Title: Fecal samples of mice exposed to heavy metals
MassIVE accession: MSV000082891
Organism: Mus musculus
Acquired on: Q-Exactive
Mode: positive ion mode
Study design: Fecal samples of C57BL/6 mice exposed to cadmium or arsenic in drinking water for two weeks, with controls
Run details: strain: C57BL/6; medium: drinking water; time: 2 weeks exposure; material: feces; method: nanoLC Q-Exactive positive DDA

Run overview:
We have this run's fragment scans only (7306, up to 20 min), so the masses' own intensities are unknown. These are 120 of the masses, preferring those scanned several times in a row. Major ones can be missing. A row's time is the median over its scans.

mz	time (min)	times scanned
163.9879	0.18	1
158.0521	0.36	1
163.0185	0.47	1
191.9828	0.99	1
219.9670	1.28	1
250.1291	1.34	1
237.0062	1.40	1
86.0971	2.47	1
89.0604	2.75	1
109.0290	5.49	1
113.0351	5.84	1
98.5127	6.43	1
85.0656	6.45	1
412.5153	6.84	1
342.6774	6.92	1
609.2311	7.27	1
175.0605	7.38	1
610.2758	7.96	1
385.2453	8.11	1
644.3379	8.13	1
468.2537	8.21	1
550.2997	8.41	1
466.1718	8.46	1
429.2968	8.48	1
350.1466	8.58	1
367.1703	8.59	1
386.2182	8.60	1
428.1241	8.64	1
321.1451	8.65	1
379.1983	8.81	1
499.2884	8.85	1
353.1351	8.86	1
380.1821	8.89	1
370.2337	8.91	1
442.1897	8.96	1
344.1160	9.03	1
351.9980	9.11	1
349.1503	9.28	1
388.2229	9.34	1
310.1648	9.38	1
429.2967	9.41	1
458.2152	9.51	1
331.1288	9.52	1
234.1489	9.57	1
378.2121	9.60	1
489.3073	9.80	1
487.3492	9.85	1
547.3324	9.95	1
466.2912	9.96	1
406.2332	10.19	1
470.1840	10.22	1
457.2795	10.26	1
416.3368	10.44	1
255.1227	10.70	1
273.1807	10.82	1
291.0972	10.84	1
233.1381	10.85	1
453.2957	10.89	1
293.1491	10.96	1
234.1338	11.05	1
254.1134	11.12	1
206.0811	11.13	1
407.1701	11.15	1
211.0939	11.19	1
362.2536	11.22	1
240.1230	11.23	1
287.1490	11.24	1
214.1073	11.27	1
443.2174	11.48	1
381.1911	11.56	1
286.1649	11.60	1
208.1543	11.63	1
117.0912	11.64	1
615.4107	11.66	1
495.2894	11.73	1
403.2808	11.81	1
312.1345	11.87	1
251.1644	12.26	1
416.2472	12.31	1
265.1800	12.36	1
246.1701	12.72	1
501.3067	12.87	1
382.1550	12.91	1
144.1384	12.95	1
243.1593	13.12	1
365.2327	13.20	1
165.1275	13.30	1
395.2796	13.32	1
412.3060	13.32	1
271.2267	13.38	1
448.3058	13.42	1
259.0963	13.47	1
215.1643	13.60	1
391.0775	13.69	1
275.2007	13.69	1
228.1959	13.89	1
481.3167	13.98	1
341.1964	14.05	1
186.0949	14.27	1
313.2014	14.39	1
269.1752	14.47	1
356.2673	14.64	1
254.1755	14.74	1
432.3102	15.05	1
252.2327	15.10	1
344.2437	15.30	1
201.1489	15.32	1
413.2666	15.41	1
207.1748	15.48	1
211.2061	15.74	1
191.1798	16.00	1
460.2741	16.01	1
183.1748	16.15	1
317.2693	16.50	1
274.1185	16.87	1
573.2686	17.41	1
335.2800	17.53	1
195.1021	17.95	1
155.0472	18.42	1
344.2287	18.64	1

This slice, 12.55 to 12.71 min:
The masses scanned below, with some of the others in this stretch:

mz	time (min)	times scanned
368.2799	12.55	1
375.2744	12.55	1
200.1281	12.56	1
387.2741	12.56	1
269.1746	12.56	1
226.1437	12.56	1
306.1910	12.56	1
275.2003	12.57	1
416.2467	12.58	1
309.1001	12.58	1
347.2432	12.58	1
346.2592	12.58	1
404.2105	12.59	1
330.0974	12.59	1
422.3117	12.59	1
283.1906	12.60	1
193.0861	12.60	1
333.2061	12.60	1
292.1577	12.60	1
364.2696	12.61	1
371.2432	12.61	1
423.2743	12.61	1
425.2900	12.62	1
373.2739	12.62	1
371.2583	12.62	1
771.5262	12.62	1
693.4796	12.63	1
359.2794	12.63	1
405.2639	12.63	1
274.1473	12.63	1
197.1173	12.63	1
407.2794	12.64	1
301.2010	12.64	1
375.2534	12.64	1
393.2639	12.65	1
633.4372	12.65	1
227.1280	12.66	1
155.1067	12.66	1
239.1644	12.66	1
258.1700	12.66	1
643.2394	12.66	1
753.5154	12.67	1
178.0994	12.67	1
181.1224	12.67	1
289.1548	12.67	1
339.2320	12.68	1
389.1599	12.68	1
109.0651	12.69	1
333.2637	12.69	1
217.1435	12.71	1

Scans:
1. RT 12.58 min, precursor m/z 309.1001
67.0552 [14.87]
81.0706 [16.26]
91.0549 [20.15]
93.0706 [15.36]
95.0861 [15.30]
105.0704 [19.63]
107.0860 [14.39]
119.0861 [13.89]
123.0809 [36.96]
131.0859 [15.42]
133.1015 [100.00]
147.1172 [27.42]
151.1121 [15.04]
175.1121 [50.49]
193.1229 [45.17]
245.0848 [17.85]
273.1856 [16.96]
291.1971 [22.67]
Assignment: Tentative composition C12H21O7S+. Confidence 0.59.
Annotated peaks: 67.0552: C5H7+ | 81.0706: C6H9+ | 91.0549: C7H7+ | 93.0706: C7H9+ | 95.0861: C7H11+ | 105.0704: C8H9+ | 107.0860: C8H11+ | 119.0861: C9H11+ | 123.0809: C8H11O+ | 131.0859: C10H11+ | 133.1015: C10H13+ | 147.1172: C11H15+ | 151.1121: C10H15O+ | 245.0848: C11H17O4S+ (loss of CH2O2 + H2O)

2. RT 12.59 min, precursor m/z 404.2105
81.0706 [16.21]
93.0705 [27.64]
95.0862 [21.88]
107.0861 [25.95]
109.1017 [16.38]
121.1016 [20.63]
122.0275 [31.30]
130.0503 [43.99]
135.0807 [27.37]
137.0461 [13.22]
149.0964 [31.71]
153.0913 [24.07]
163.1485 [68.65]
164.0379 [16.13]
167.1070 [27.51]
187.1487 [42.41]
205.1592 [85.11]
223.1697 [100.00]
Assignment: Likely formula C19H33NO6S ([M+H]+, ion C19H34NO6S+). Confidence 0.98.
Annotated peaks: 81.0706: C6H9+ | 93.0705: C7H9+ | 95.0862: C7H11+ | 107.0861: C8H11+ | 109.1017: C8H13+ | 121.1016: C9H13+ | 122.0275: C3H8NO2S+ | 130.0503: C5H8NO3+ | 135.0807: C9H11O+ | 149.0964: C10H13O+ | 153.0913: C9H13O2+ | 163.1485: C12H19+ | 164.0379: C5H10NO3S+ | 167.1070: C10H15O2+ | 187.1487: C14H19+ | 205.1592: C14H21O+ | 223.1697: C14H23O2+

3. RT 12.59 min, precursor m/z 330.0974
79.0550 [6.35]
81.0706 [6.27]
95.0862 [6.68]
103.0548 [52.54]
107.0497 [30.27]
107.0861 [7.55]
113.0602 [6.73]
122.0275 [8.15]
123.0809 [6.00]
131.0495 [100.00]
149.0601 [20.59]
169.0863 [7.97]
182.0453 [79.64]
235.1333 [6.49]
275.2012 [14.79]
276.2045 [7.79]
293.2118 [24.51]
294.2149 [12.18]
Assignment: Likely formula C17H15NO6 ([M+H]+, ion C17H16NO6+). Confidence 0.80.
Annotated peaks: 79.0550: C6H7+ | 81.0706: C6H9+ | 95.0862: C7H11+ | 103.0548: C8H7+ | 107.0497: C7H7O+ | 107.0861: C8H11+ | 113.0602: C6H9O2+ | 123.0809: C8H11O+ | 131.0495: C9H7O+ | 149.0601: C9H9O2+ | 182.0453: C8H8NO4+

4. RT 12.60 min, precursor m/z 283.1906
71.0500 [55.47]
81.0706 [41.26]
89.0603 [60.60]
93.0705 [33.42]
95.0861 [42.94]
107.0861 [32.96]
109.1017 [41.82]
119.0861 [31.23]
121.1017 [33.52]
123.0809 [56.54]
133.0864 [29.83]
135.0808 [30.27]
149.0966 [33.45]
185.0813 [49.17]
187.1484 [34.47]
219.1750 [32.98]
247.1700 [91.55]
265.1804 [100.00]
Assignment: Likely formula C16H26O4 ([M+H]+, ion C16H27O4+). Confidence 0.94.
Annotated peaks: 71.0500: C4H7O+ | 81.0706: C6H9+ | 93.0705: C7H9+ | 95.0861: C7H11+ | 107.0861: C8H11+ | 109.1017: C8H13+ | 119.0861: C9H11+ | 121.1017: C9H13+ | 123.0809: C8H11O+ | 135.0808: C9H11O+ | 149.0966: C10H13O+ | 185.0813: C9H13O4+ (loss of C7H14) | 187.1484: C14H19+ | 219.1750: C15H23O+ (loss of CH2O2 + H2O) | 247.1700: C16H23O2+ (loss of 2 H2O) | 265.1804: C16H25O3+ (loss of H2O)

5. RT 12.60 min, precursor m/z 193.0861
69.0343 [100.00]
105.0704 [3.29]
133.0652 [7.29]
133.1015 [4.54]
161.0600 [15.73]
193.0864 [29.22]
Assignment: The ion is C11H13O3+. Confidence 1.00.
Annotated peaks: 69.0343: C4H5O+ | 133.0652: C9H9O+ (loss of C2H4O2) | 161.0600: C10H9O2+ (loss of CH4O) | 193.0864: C11H13O3+ (precursor)

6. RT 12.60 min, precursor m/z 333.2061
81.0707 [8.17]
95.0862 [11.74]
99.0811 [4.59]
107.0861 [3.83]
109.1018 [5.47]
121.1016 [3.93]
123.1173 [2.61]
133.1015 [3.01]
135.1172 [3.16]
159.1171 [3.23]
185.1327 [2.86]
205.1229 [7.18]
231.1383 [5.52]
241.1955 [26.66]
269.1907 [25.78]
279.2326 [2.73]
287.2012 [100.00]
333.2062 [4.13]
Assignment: Likely formula C20H28O4 ([M+H]+, ion C20H29O4+). Confidence 0.79.
Chance of each structure for C20H28O4 [M+H]+: Gibberellin A12, C=C1CC23CC1CCC2C1(C)CCCC(C)(C(=O)O)C1C3C(=O)O: 9% | pinusolidic acid, C=C1CCC2C(C)(C(=O)O)CCCC2(C)C1CCC1=CCOC1=O: 3% | something else: 88%
Annotated peaks: 81.0707: C6H9+ | 95.0862: C7H11+ | 99.0811: C6H11O+ | 109.1018: C8H13+ | 205.1229: C13H17O2+ | 231.1383: C15H19O2+ | 241.1955: C18H25+ (loss of C2H4O4) | 269.1907: C19H25O+ (loss of CH2O2 + H2O) | 287.2012: C19H27O2+ (loss of CH2O2) | 333.2062: C20H29O4+ (precursor)

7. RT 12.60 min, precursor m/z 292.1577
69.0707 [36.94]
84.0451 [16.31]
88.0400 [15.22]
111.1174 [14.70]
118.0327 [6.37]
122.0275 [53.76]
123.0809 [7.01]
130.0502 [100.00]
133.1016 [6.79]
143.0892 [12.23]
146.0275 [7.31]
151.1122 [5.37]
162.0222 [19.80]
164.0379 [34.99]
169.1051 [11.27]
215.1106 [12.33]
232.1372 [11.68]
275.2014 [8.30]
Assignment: Likely formula C13H25NO4S ([M+H]+, ion C13H26NO4S+). Confidence 0.85. Likely class: Carboxylic acids and derivatives.
Chance of each structure for C13H25NO4S [M+H]+: CCCCCCCC(O)SCC(NC(C)=O)C(=O)O (in silico): 9% | CCCCCC(CCO)SCC(NC(C)=O)C(=O)O (in silico): 3% | something else: 88%
Annotated peaks: 69.0707: C5H9+ | 84.0451: C4H6NO+ | 88.0400: C3H6NO2+ | 111.1174: C8H15+ | 118.0327: C4H8NOS+ | 122.0275: C3H8NO2S+ | 123.0809: C8H11O+ | 130.0502: C5H8NO3+ | 133.1016: C10H13+ | 143.0892: C8H15S+ | 146.0275: C5H8NO2S+ | 151.1122: C10H15O+ | 162.0222: C5H8NO3S+ | 164.0379: C5H10NO3S+ | 169.1051: C10H17S+ | 215.1106: C11H19O2S+ (loss of C2H7NO2) | 232.1372: C11H22NO2S+ (loss of C2H4O2)

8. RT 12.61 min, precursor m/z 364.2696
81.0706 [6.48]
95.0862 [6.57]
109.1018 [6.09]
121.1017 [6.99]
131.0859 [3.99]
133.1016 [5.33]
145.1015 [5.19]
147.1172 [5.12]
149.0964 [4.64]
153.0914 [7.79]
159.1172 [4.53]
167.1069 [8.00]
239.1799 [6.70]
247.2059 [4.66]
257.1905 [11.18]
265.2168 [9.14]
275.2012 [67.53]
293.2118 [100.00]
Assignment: Likely formula C18H34O6 ([M+NH4]+, ion C18H38NO6+). Confidence 0.99.
Annotated peaks: 81.0706: C6H9+ | 95.0862: C7H11+ | 109.1018: C8H13+ | 121.1017: C9H13+ | 133.1016: C10H13+ | 145.1015: C11H13+ | 147.1172: C11H15+ | 149.0964: C10H13O+ | 153.0914: C9H13O2+ | 159.1172: C12H15+ | 167.1069: C10H15O2+ | 247.2059: C17H27O+ | 265.2168: C17H29O2+ | 275.2012: C18H27O2+ | 293.2118: C18H29O3+

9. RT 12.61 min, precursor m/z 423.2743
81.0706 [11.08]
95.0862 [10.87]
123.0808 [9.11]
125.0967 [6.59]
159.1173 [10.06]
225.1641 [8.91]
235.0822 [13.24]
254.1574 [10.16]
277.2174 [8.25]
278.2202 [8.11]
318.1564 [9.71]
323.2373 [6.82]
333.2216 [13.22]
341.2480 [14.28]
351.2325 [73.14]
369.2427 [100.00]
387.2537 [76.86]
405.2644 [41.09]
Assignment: Likely formula C24H38O6 ([M+H]+, ion C24H39O6+). Confidence 0.92.
Annotated peaks: 81.0706: C6H9+ | 95.0862: C7H11+ | 123.0808: C8H11O+ | 125.0967: C8H13O+ | 159.1173: C12H15+ | 225.1641: C17H21+ | 277.2174: C18H29O2+ | 323.2373: C23H31O+ | 333.2216: C24H29O+ | 341.2480: C23H33O2+ | 351.2325: C24H31O2+ | 369.2427: C24H33O3+ (loss of 3 H2O) | 387.2537: C24H35O4+ (loss of 2 H2O) | 405.2644: C24H37O5+ (loss of H2O)

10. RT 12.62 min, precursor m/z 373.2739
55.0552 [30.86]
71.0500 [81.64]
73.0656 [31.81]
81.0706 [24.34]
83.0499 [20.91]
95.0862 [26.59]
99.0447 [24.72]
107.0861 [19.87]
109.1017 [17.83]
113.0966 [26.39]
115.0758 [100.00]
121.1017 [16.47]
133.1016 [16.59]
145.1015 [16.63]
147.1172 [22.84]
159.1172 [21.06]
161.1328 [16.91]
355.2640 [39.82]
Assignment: The ion is C24H37O3+. Confidence 0.98.
Annotated peaks: 55.0552: C4H7+ | 71.0500: C4H7O+ | 73.0656: C4H9O+ | 81.0706: C6H9+ | 83.0499: C5H7O+ | 95.0862: C7H11+ | 99.0447: C5H7O2+ | 107.0861: C8H11+ | 109.1017: C8H13+ | 113.0966: C7H13O+ | 115.0758: C6H11O2+ | 121.1017: C9H13+ | 133.1016: C10H13+ | 145.1015: C11H13+ | 147.1172: C11H15+ | 159.1172: C12H15+ | 161.1328: C12H17+ | 355.2640: C24H35O2+ (loss of H2O)

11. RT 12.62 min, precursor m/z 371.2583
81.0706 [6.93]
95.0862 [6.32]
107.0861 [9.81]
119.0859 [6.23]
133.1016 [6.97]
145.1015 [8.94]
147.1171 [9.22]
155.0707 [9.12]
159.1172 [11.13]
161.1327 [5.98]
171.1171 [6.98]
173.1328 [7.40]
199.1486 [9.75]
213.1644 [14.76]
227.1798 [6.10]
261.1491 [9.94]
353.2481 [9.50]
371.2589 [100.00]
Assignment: The ion is C24H35O3+. Possibly formed in the source. Confidence 1.00.
Annotated peaks: 81.0706: C6H9+ | 95.0862: C7H11+ | 107.0861: C8H11+ | 119.0859: C9H11+ | 133.1016: C10H13+ | 145.1015: C11H13+ | 147.1171: C11H15+ | 155.0707: C8H11O3+ | 159.1172: C12H15+ | 161.1327: C12H17+ | 171.1171: C13H15+ | 173.1328: C13H17+ | 199.1486: C15H19+ | 213.1644: C16H21+ | 227.1798: C17H23+ | 261.1491: C16H21O3+ | 353.2481: C24H33O2+ (loss of H2O) | 371.2589: C24H35O3+ (precursor)

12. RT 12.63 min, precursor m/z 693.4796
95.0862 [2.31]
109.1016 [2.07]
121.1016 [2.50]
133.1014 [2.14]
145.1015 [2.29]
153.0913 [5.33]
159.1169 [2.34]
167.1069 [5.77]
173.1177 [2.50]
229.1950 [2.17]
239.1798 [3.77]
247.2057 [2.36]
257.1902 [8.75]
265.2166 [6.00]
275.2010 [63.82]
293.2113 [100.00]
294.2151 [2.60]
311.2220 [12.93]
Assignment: Appears at about the same time as scan 8, and the two masses fit one molecule, C18H34O6, as [M+NH4]+ there and [2M+H]+ here. The ion is then C36H69O12+.
Chance of each structure for C18H34O6 [2M+H]+: Phloionic acid, O=C(O)CCCCCCCC(O)C(O)CCCCCCCC(=O)O: 20% | something else: 80%
Annotated peaks: 153.0913: C9H13O2+ | 167.1069: C10H15O2+ | 257.1902: C18H25O+ | 265.2166: C17H29O2+ | 275.2010: C18H27O2+ | 293.2113: C18H29O3+ | 311.2220: C18H31O4+

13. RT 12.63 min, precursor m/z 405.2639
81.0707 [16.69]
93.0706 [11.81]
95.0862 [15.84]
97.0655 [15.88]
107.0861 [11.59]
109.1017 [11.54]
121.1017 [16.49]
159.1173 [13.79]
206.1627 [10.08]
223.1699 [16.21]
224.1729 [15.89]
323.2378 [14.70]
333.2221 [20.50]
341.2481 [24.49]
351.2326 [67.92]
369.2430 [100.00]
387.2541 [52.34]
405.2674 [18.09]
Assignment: The ion is C24H37O5+. Confidence 1.00.
Annotated peaks: 81.0707: C6H9+ | 93.0706: C7H9+ | 95.0862: C7H11+ | 97.0655: C6H9O+ | 107.0861: C8H11+ | 109.1017: C8H13+ | 121.1017: C9H13+ | 159.1173: C12H15+ | 223.1699: C14H23O2+ | 323.2378: C23H31O+ | 333.2221: C24H29O+ | 341.2481: C23H33O2+ (loss of CH2O2 + H2O) | 351.2326: C24H31O2+ (loss of 3 H2O) | 369.2430: C24H33O3+ (loss of 2 H2O) | 387.2541: C24H35O4+ (loss of H2O) | 405.2674: C24H37O5+ (precursor)

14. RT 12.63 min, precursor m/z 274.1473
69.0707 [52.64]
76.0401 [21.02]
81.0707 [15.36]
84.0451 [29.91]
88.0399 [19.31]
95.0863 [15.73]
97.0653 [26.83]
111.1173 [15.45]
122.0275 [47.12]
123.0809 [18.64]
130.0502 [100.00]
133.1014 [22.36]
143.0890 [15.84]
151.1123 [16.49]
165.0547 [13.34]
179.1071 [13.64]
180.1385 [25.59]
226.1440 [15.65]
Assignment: Elutes with scan 7, and the two masses fit one molecule, C13H25NO4S, as [M+H]+ there and [M+H-H2O]+ here. The ion is then C13H24NO3S+.
Annotated peaks: 69.0707: C5H9+ | 76.0401: C2H6NO2+ | 81.0707: C6H9+ | 84.0451: C4H6NO+ | 88.0399: C3H6NO2+ | 95.0863: C7H11+ | 97.0653: C6H9O+ | 111.1173: C8H15+ | 122.0275: C3H8NO2S+ | 123.0809: C8H11O+ | 130.0502: C5H8NO3+ | 133.1014: C10H13+ | 143.0890: C8H15S+ | 151.1123: C10H15O+ | 179.1071: C11H15O2+ | 180.1385: C11H18NO+ (loss of C2H6O2S) | 226.1440: C12H20NO3+ (loss of CH4S)

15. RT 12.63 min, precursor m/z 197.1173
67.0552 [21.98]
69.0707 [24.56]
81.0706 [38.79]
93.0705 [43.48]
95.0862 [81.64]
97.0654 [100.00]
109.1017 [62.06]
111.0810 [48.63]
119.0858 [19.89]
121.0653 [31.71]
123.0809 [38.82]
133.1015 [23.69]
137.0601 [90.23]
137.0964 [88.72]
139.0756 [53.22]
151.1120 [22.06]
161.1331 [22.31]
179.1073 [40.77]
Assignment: The ion is C11H17O3+. Confidence 1.00.
Annotated peaks: 67.0552: C5H7+ | 69.0707: C5H9+ | 81.0706: C6H9+ | 93.0705: C7H9+ | 95.0862: C7H11+ | 97.0654: C6H9O+ | 109.1017: C8H13+ (loss of C3H4O3) | 111.0810: C7H11O+ (loss of C4H6O2) | 119.0858: C9H11+ (loss of C2H6O3) | 121.0653: C8H9O+ (loss of C3H8O2) | 123.0809: C8H11O+ (loss of C3H6O2) | 133.1015: C10H13+ (loss of CH2O2 + H2O) | 137.0601: C8H9O2+ (loss of C3H8O) | 137.0964: C9H13O+ (loss of C2H4O2) | 139.0756: C8H11O2+ (loss of C3H6O) | 151.1120: C10H15O+ (loss of CH2O2) | 179.1073: C11H15O2+ (loss of H2O)

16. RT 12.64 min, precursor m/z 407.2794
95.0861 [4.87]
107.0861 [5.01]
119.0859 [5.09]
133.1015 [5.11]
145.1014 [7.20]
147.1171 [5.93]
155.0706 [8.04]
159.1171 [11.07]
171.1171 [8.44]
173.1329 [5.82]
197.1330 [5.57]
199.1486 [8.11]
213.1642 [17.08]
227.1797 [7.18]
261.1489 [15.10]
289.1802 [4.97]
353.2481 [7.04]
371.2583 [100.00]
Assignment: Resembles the [M+H-H2O]+ spectrum of cholic acid (CC(CCC(=O)O)C1CCC2C3C(O)CC4CC(O)CCC4(C)C3CC(O)C12C, m/z 391.2843); the precursor differs by +O. That gives C24H39O5+. Most simply an extra oxygen (hydroxylated or oxidized form), position undetermined. The link is tentative.
Annotated peaks: 107.0861: C8H11+ | 119.0859: C9H11+ | 133.1015: C10H13+ | 145.1014: C11H13+ | 147.1171: C11H15+ | 159.1171: C12H15+ | 171.1171: C13H15+ | 173.1329: C13H17+ | 199.1486: C15H19+ | 213.1642: C16H21+ | 227.1797: C17H23+ | 261.1489: C16H21O3+ | 289.1802: C18H25O3+ | 353.2481: C24H33O2+ (loss of 3 H2O) | 371.2583: C24H35O3+ (loss of 2 H2O)

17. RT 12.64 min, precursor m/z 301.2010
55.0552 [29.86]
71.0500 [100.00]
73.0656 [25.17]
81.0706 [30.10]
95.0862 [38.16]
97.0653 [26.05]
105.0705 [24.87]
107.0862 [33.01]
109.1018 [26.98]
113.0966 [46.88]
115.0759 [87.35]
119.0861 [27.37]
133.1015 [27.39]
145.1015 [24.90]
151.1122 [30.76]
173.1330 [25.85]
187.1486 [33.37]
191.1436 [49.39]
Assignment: Likely formula C16H28O5 ([M+H]+, ion C16H29O5+). Confidence 0.92.
Annotated peaks: 55.0552: C4H7+ | 71.0500: C4H7O+ | 73.0656: C4H9O+ | 81.0706: C6H9+ | 95.0862: C7H11+ | 97.0653: C6H9O+ | 105.0705: C8H9+ | 107.0862: C8H11+ | 109.1018: C8H13+ | 113.0966: C7H13O+ | 115.0759: C6H11O2+ | 119.0861: C9H11+ | 133.1015: C10H13+ | 145.1015: C11H13+ | 151.1122: C10H15O+ | 173.1330: C13H17+ | 187.1486: C14H19+ | 191.1436: C13H19O+

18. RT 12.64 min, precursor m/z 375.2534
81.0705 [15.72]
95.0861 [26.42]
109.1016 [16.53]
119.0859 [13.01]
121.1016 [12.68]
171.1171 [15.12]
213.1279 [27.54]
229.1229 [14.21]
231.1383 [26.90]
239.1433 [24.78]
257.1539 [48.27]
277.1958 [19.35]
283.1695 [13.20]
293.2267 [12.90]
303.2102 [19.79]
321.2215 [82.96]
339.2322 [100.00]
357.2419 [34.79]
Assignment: The ion is C23H35O4+. Confidence 1.00.
Chance of each structure: CC(CC(=O)O)C1CCC2C3C(=O)CC4CC(O)CCC4(C)C3CC(O)C12C as [M+H-H2O]+: 40% | CC12CCC(O)CC1CCC1C2CC(O)C2(C)C(C3=CC(=O)OC3)CCC12 as [M+H]+: 7% | Digitoxigenin, CC12CCC(O)CC1CCC1C2CCC2(C)C(C3=CC(=O)OC3)CCC12O as [M+H]+: 4% | CC12CCC(O)CC1CC(=O)C1C2CC(O)C2(C)C(CCCC(=O)O)CCC12 as [M+H-H2O]+: 3% | something else: 46%
Annotated peaks: 81.0705: C6H9+ | 95.0861: C7H11+ | 109.1016: C8H13+ | 119.0859: C9H11+ | 121.1016: C9H13+ | 171.1171: C13H15+ | 213.1279: C15H17O+ | 229.1229: C15H17O2+ | 231.1383: C15H19O2+ | 257.1539: C17H21O2+ | 277.1958: C21H25+ | 293.2267: C22H29+ | 303.2102: C23H27+ | 321.2215: C23H29O+ (loss of 3 H2O) | 339.2322: C23H31O2+ (loss of 2 H2O) | 357.2419: C23H33O3+ (loss of H2O)

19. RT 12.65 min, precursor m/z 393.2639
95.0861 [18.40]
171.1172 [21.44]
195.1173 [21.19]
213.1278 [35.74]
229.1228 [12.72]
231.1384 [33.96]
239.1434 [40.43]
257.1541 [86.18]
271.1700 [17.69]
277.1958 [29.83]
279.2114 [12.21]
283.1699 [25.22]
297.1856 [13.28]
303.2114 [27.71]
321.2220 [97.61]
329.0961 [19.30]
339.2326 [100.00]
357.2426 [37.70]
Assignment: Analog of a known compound (CC(C=CC(=O)O)C1CCC2C3C(O)C(O)C4CC(O)CCC4(C)C3CCC12C); mass difference -14.0157, -CH2. So [M+H]+ of C23H36O5. Probably one CH2 fewer (demethylated form or lower homolog); the site is not known. The scaffold is a hypothesis.
Annotated peaks: 171.1172: C13H15+ | 195.1173: C15H15+ | 213.1278: C15H17O+ | 231.1384: C15H19O2+ | 277.1958: C21H25+ | 279.2114: C21H27+ | 297.1856: C20H25O2+ | 303.2114: C23H27+ | 321.2220: C23H29O+ | 339.2326: C23H31O2+ (loss of 3 H2O) | 357.2426: C23H33O3+ (loss of 2 H2O)

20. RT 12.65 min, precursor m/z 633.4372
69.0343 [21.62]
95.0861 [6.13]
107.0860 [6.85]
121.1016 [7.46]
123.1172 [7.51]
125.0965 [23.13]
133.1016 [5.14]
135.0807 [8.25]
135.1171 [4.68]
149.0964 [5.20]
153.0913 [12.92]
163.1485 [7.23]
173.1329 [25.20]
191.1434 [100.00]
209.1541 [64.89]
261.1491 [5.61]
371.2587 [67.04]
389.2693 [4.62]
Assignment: Ranked ion formulas (unconfirmed): C37H61O8+, score 0.69. Top candidate: [M+H]+ of C37H60O8. Assuming C37H61O8+: fragments: 389.2693 C24H37O4+, 371.2587 C24H35O3+, 261.1491 C16H21O3+, 209.1541 C13H21O2+, 191.1434 C13H19O+, 173.1329 C13H17+, 163.1485 C12H19+, 153.0913 C9H13O2+, 149.0964 C10H13O+, 135.1171 C10H15+, 135.0807 C9H11O+, 133.1016 C10H13+, 125.0965 C8H13O+, 123.1172 C9H15+, 121.1016 C9H13+, 107.0860 C8H11+, 95.0861 C7H11+, 69.0343 C4H5O+.

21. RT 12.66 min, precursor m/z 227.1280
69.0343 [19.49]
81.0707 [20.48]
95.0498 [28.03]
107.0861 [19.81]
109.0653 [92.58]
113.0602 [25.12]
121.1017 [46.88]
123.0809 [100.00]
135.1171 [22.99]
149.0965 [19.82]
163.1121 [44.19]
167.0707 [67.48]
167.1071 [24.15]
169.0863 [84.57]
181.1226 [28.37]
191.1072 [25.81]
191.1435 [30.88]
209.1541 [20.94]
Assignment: The ion is C12H19O4+. Confidence 1.00.
Annotated peaks: 69.0343: C4H5O+ | 81.0707: C6H9+ | 95.0498: C6H7O+ | 107.0861: C8H11+ | 109.0653: C7H9O+ | 113.0602: C6H9O2+ | 121.1017: C9H13+ | 123.0809: C8H11O+ | 135.1171: C10H15+ (loss of C2H4O4) | 149.0965: C10H13O+ (loss of C2H6O3) | 163.1121: C11H15O+ (loss of CH2O2 + H2O) | 167.0707: C9H11O3+ (loss of C3H8O) | 167.1071: C10H15O2+ (loss of C2H4O2) | 169.0863: C9H13O3+ (loss of C3H6O) | 181.1226: C11H17O2+ (loss of CH2O2) | 191.1072: C12H15O2+ (loss of 2 H2O)

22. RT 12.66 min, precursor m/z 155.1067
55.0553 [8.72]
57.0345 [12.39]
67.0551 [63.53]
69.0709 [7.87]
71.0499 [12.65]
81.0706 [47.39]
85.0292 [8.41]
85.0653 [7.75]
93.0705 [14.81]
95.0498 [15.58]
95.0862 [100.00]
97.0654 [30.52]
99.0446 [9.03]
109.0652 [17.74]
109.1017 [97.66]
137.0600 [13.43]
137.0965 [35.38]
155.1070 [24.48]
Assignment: Likely formula C9H14O2 ([M+H]+, ion C9H15O2+). Confidence 0.82.
Chance of each structure for C9H14O2 [M+H]+: 5-pent-1-enyloxolan-2-one, CCCC=CC1CCC(=O)O1: 21% | something else: 79%
Annotated peaks: 55.0553: C4H7+ | 57.0345: C3H5O+ (loss of C6H10O) | 67.0551: C5H7+ (loss of C4H8O2) | 69.0709: C5H9+ (loss of C4H6O2) | 71.0499: C4H7O+ (loss of C5H8O) | 81.0706: C6H9+ (loss of C3H6O2) | 85.0292: C4H5O2+ (loss of C5H10) | 85.0653: C5H9O+ (loss of C4H6O) | 93.0705: C7H9+ (loss of C2H6O2) | 95.0498: C6H7O+ (loss of C3H8O) | 95.0862: C7H11+ (loss of C2H4O2) | 97.0654: C6H9O+ (loss of C3H6O) | 99.0446: C5H7O2+ (loss of C4H8) | 109.0652: C7H9O+ (loss of C2H6O) | 109.1017: C8H13+ (loss of CH2O2) | 137.0965: C9H13O+ (loss of H2O) | 155.1070: C9H15O2+ (precursor)

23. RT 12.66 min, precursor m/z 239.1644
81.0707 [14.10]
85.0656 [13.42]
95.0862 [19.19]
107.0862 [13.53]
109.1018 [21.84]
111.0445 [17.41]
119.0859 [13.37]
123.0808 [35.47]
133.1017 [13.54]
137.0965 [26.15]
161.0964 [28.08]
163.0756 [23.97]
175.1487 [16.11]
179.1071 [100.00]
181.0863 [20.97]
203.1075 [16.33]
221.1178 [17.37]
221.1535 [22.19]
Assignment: Likely formula C14H22O3 ([M+H]+, ion C14H23O3+). Confidence 0.78.
Annotated peaks: 81.0707: C6H9+ | 85.0656: C5H9O+ | 95.0862: C7H11+ | 107.0862: C8H11+ | 109.1018: C8H13+ | 111.0445: C6H7O2+ | 119.0859: C9H11+ | 123.0808: C8H11O+ | 133.1017: C10H13+ | 137.0965: C9H13O+ | 161.0964: C11H13O+ | 175.1487: C13H19+ (loss of CH2O2 + H2O) | 179.1071: C11H15O2+ (loss of C3H8O) | 181.0863: C10H13O3+ (loss of C4H10) | 221.1535: C14H21O2+ (loss of H2O)

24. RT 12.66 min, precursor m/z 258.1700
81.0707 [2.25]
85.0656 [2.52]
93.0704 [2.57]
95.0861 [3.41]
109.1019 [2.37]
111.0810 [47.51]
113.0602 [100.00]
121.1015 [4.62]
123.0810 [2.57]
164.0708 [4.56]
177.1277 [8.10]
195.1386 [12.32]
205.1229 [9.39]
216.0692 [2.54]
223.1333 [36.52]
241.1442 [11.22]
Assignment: The ion is C13H24NO4+. Confidence 1.00.
Annotated peaks: 111.0810: C7H11O+ | 113.0602: C6H9O2+ | 121.1015: C9H13+ | 177.1277: C12H17O+ | 195.1386: C12H19O2+ (loss of CH5NO2) | 205.1229: C13H17O2+ (loss of 2 H2O + NH3) | 223.1333: C13H19O3+ (loss of H2O + NH3) | 241.1442: C13H21O4+ (loss of NH3)

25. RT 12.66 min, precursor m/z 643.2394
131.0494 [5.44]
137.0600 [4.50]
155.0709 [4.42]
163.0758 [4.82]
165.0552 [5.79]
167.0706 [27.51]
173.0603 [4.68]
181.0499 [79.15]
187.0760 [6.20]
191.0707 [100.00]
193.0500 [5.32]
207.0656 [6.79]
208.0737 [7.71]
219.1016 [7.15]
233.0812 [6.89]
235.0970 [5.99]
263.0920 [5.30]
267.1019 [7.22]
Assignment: C33H38O13, seen as [M+H]+. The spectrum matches HDPP-syringaresinol, COc1cc(C(=O)C(CO)Oc2c(OC)cc(C3OCC4C(c5cc(OC)c(O)c(OC)c5)OCC34)cc2OC)cc(OC)c1O (MSI level 2).
Annotated peaks: 131.0494: C9H7O+ | 137.0600: C8H9O2+ | 155.0709: C8H11O3+ (*c1cc(OC)c(O)c(OC)c1) | 163.0758: C10H11O2+ | 165.0552: C9H9O3+ | 167.0706: C9H11O3+ | 173.0603: C11H9O2+ | 181.0499: C9H9O4+ (*C(=O)c1cc(OC)c(O)c(OC)c1) | 187.0760: C12H11O2+ | 191.0707: C11H11O3+ | 207.0656: C11H11O4+ | 219.1016: C13H15O3+ | 233.0812: C13H13O4+ | 235.0970: C13H15O4+ | 263.0920: C14H15O5+ | 267.1019: C17H15O3+

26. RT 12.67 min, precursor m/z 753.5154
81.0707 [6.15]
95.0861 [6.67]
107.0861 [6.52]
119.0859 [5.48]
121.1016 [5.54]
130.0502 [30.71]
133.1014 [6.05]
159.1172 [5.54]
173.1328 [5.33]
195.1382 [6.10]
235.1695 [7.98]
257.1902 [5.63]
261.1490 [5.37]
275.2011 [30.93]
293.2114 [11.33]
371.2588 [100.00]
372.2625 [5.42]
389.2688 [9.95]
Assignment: Small ions: 173.1328 C13H17+, 159.1172 C12H15+, 133.1014 C10H13+, 130.0502 C5H8NO3+, 121.1016 C9H13+, 119.0859 C9H11+, 107.0861 C8H11+, 95.0861 C7H11+, 81.0707 C6H9+.

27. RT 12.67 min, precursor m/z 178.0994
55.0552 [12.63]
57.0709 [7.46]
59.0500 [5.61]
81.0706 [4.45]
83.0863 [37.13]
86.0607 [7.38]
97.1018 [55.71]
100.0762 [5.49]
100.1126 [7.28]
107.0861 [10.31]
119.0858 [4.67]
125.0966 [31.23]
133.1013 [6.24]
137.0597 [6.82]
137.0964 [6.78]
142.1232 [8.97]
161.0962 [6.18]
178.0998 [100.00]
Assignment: Likely formula C8H16ClNO ([M+H]+, ion C8H17ClNO+). Confidence 0.86.
Chance of each structure for C8H16ClNO [M+H]+: 8-chlorooctanamide, NC(=O)CCCCCCCCl: 34% | 3-chlorooctanamide, CCCCCC(Cl)CC(N)=O: 6% | something else: 60%
Annotated peaks: 55.0552: C4H7+ | 57.0709: C4H9+ | 59.0500: C3H7O+ | 81.0706: C6H9+ | 83.0863: C6H11+ (loss of C2H6ClNO) | 86.0607: C4H8NO+ (loss of C4H9Cl) | 97.1018: C7H13+ (loss of CH4ClNO) | 100.0762: C5H10NO+ (loss of C3H7Cl) | 100.1126: C6H14N+ (loss of C2H3ClO) | 142.1232: C8H16NO+ (loss of HCl) | 178.0998: C8H17ClNO+ (precursor)

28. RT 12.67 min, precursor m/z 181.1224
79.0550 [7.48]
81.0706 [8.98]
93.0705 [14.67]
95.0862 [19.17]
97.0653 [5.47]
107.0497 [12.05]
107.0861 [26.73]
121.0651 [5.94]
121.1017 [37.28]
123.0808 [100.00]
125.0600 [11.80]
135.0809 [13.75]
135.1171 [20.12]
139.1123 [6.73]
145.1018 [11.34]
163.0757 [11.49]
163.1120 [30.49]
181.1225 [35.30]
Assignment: The ion is C11H17O2+. Confidence 1.00.
Annotated peaks: 79.0550: C6H7+ | 81.0706: C6H9+ | 93.0705: C7H9+ (loss of C4H8O2) | 95.0862: C7H11+ (loss of C4H6O2) | 97.0653: C6H9O+ (loss of C5H8O) | 107.0497: C7H7O+ (loss of C4H10O) | 107.0861: C8H11+ (loss of C3H6O2) | 121.0651: C8H9O+ (loss of C3H8O) | 121.1017: C9H13+ (loss of C2H4O2) | 123.0808: C8H11O+ (loss of C3H6O) | 125.0600: C7H9O2+ (loss of C4H8) | 135.0809: C9H11O+ (loss of C2H6O) | 135.1171: C10H15+ (loss of CH2O2) | 139.1123: C9H15O+ (loss of C2H2O) | 145.1018: C11H13+ (loss of 2 H2O) | 163.1120: C11H15O+ (loss of H2O) | 181.1225: C11H17O2+ (precursor)

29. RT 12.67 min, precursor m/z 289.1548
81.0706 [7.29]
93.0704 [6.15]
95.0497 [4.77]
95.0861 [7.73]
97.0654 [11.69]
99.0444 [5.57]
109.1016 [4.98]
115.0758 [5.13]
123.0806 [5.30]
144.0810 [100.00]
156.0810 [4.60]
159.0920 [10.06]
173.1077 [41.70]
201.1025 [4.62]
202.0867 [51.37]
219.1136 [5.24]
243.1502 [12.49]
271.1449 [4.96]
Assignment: Likely formula C16H20N2O3 ([M+H]+, ion C16H21N2O3+). Confidence 0.92.
Annotated peaks: 81.0706: C6H9+ | 93.0704: C7H9+ | 95.0497: C6H7O+ | 95.0861: C7H11+ | 97.0654: C6H9O+ | 99.0444: C5H7O2+ | 109.1016: C8H13+ | 115.0758: C6H11O2+ | 123.0806: C8H11O+ | 144.0810: C10H10N+ | 156.0810: C11H10N+ | 159.0920: C10H11N2+ | 173.1077: C11H13N2+ | 201.1025: C12H13N2O+ (loss of C4H8O2) | 202.0867: C12H12NO2+ (loss of C4H9NO) | 219.1136: C12H15N2O2+ (loss of C4H6O) | 243.1502: C15H19N2O+ (loss of CH2O2) | 271.1449: C16H19N2O2+ (loss of H2O)

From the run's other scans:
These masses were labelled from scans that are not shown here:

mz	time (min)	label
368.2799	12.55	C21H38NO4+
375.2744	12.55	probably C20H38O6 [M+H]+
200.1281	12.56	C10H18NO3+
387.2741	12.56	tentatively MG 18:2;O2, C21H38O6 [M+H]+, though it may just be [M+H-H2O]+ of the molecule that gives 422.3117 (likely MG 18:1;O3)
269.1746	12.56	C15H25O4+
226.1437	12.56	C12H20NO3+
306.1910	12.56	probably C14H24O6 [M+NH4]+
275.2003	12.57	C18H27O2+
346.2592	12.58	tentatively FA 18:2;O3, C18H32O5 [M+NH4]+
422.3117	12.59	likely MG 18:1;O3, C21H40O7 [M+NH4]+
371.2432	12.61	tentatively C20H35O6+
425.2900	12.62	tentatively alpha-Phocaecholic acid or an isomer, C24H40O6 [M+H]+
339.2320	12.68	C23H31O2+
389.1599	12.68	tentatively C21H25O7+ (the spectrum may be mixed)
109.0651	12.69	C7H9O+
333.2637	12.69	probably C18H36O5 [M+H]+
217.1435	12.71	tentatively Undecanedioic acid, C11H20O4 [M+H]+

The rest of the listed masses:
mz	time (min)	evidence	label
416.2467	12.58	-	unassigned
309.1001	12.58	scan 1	tentatively C12H21O7S+
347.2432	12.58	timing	probably [M+H]+ of the molecule that gives 364.2696 (C18H34O6)
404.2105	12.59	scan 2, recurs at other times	probably C19H33NO6S [M+H]+ (perhaps background, or a peak's tail)
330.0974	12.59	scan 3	probably C17H15NO6 [M+H]+
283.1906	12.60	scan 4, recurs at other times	probably C16H26O4 [M+H]+ (perhaps background, or a peak's tail)
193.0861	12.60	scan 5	C11H13O3+
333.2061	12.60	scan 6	probably C20H28O4 [M+H]+
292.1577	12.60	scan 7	probably C13H25NO4S [M+H]+
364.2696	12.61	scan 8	probably C18H34O6 [M+NH4]+
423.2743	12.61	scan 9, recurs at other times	probably C24H38O6 [M+H]+ (perhaps background, or a peak's tail)
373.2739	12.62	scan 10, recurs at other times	C24H37O3+ (perhaps background, or a peak's tail)
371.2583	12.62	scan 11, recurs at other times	C24H35O3+ (perhaps background, or a peak's tail)
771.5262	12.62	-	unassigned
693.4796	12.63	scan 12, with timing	probably [2M+H]+ of the molecule that gives 364.2696 (C18H34O6)
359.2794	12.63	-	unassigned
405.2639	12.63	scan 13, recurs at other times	C24H37O5+ (perhaps background, or a peak's tail)
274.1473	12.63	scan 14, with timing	probably [M+H-H2O]+ of the molecule that gives 292.1577 (C13H25NO4S)
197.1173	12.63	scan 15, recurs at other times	C11H17O3+ (perhaps background, or a peak's tail)
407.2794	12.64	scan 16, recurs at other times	C24H39O5+ (perhaps background, or a peak's tail)
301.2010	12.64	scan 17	probably C16H28O5 [M+H]+
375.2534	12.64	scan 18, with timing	probably [M+H-H2O]+ of the molecule that gives 393.2639 (C23H36O5)
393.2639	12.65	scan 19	probably C23H36O5 [M+H]+
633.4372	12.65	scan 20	unassigned
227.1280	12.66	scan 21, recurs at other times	C12H19O4+ (perhaps background, or a peak's tail)
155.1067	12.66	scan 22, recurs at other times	probably C9H14O2 [M+H]+ (perhaps background, or a peak's tail)
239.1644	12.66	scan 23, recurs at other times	probably C14H22O3 [M+H]+ (perhaps background, or a peak's tail)
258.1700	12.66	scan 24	C13H24NO4+
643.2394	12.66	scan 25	putatively HDPP-syringaresinol, C33H38O13 [M+H]+
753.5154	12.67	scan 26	unassigned
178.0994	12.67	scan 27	probably C8H16ClNO [M+H]+
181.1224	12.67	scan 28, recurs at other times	C11H17O2+ (perhaps background, or a peak's tail)
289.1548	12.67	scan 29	probably C16H20N2O3 [M+H]+

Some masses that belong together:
- At 12.60 min, 2 masses probably come from one molecule, C13H25NO4S: 292.1577 [M+H]+ and 274.1473 [M+H-H2O]+.
- At 12.61 min, 3 masses probably come from one molecule, C18H34O6: 364.2696 [M+NH4]+, 347.2432 [M+H]+ and 693.4796 [2M+H]+.
- At 12.65 min, 2 masses probably come from one molecule, C23H36O5: 393.2639 [M+H]+ and 375.2534 [M+H-H2O]+.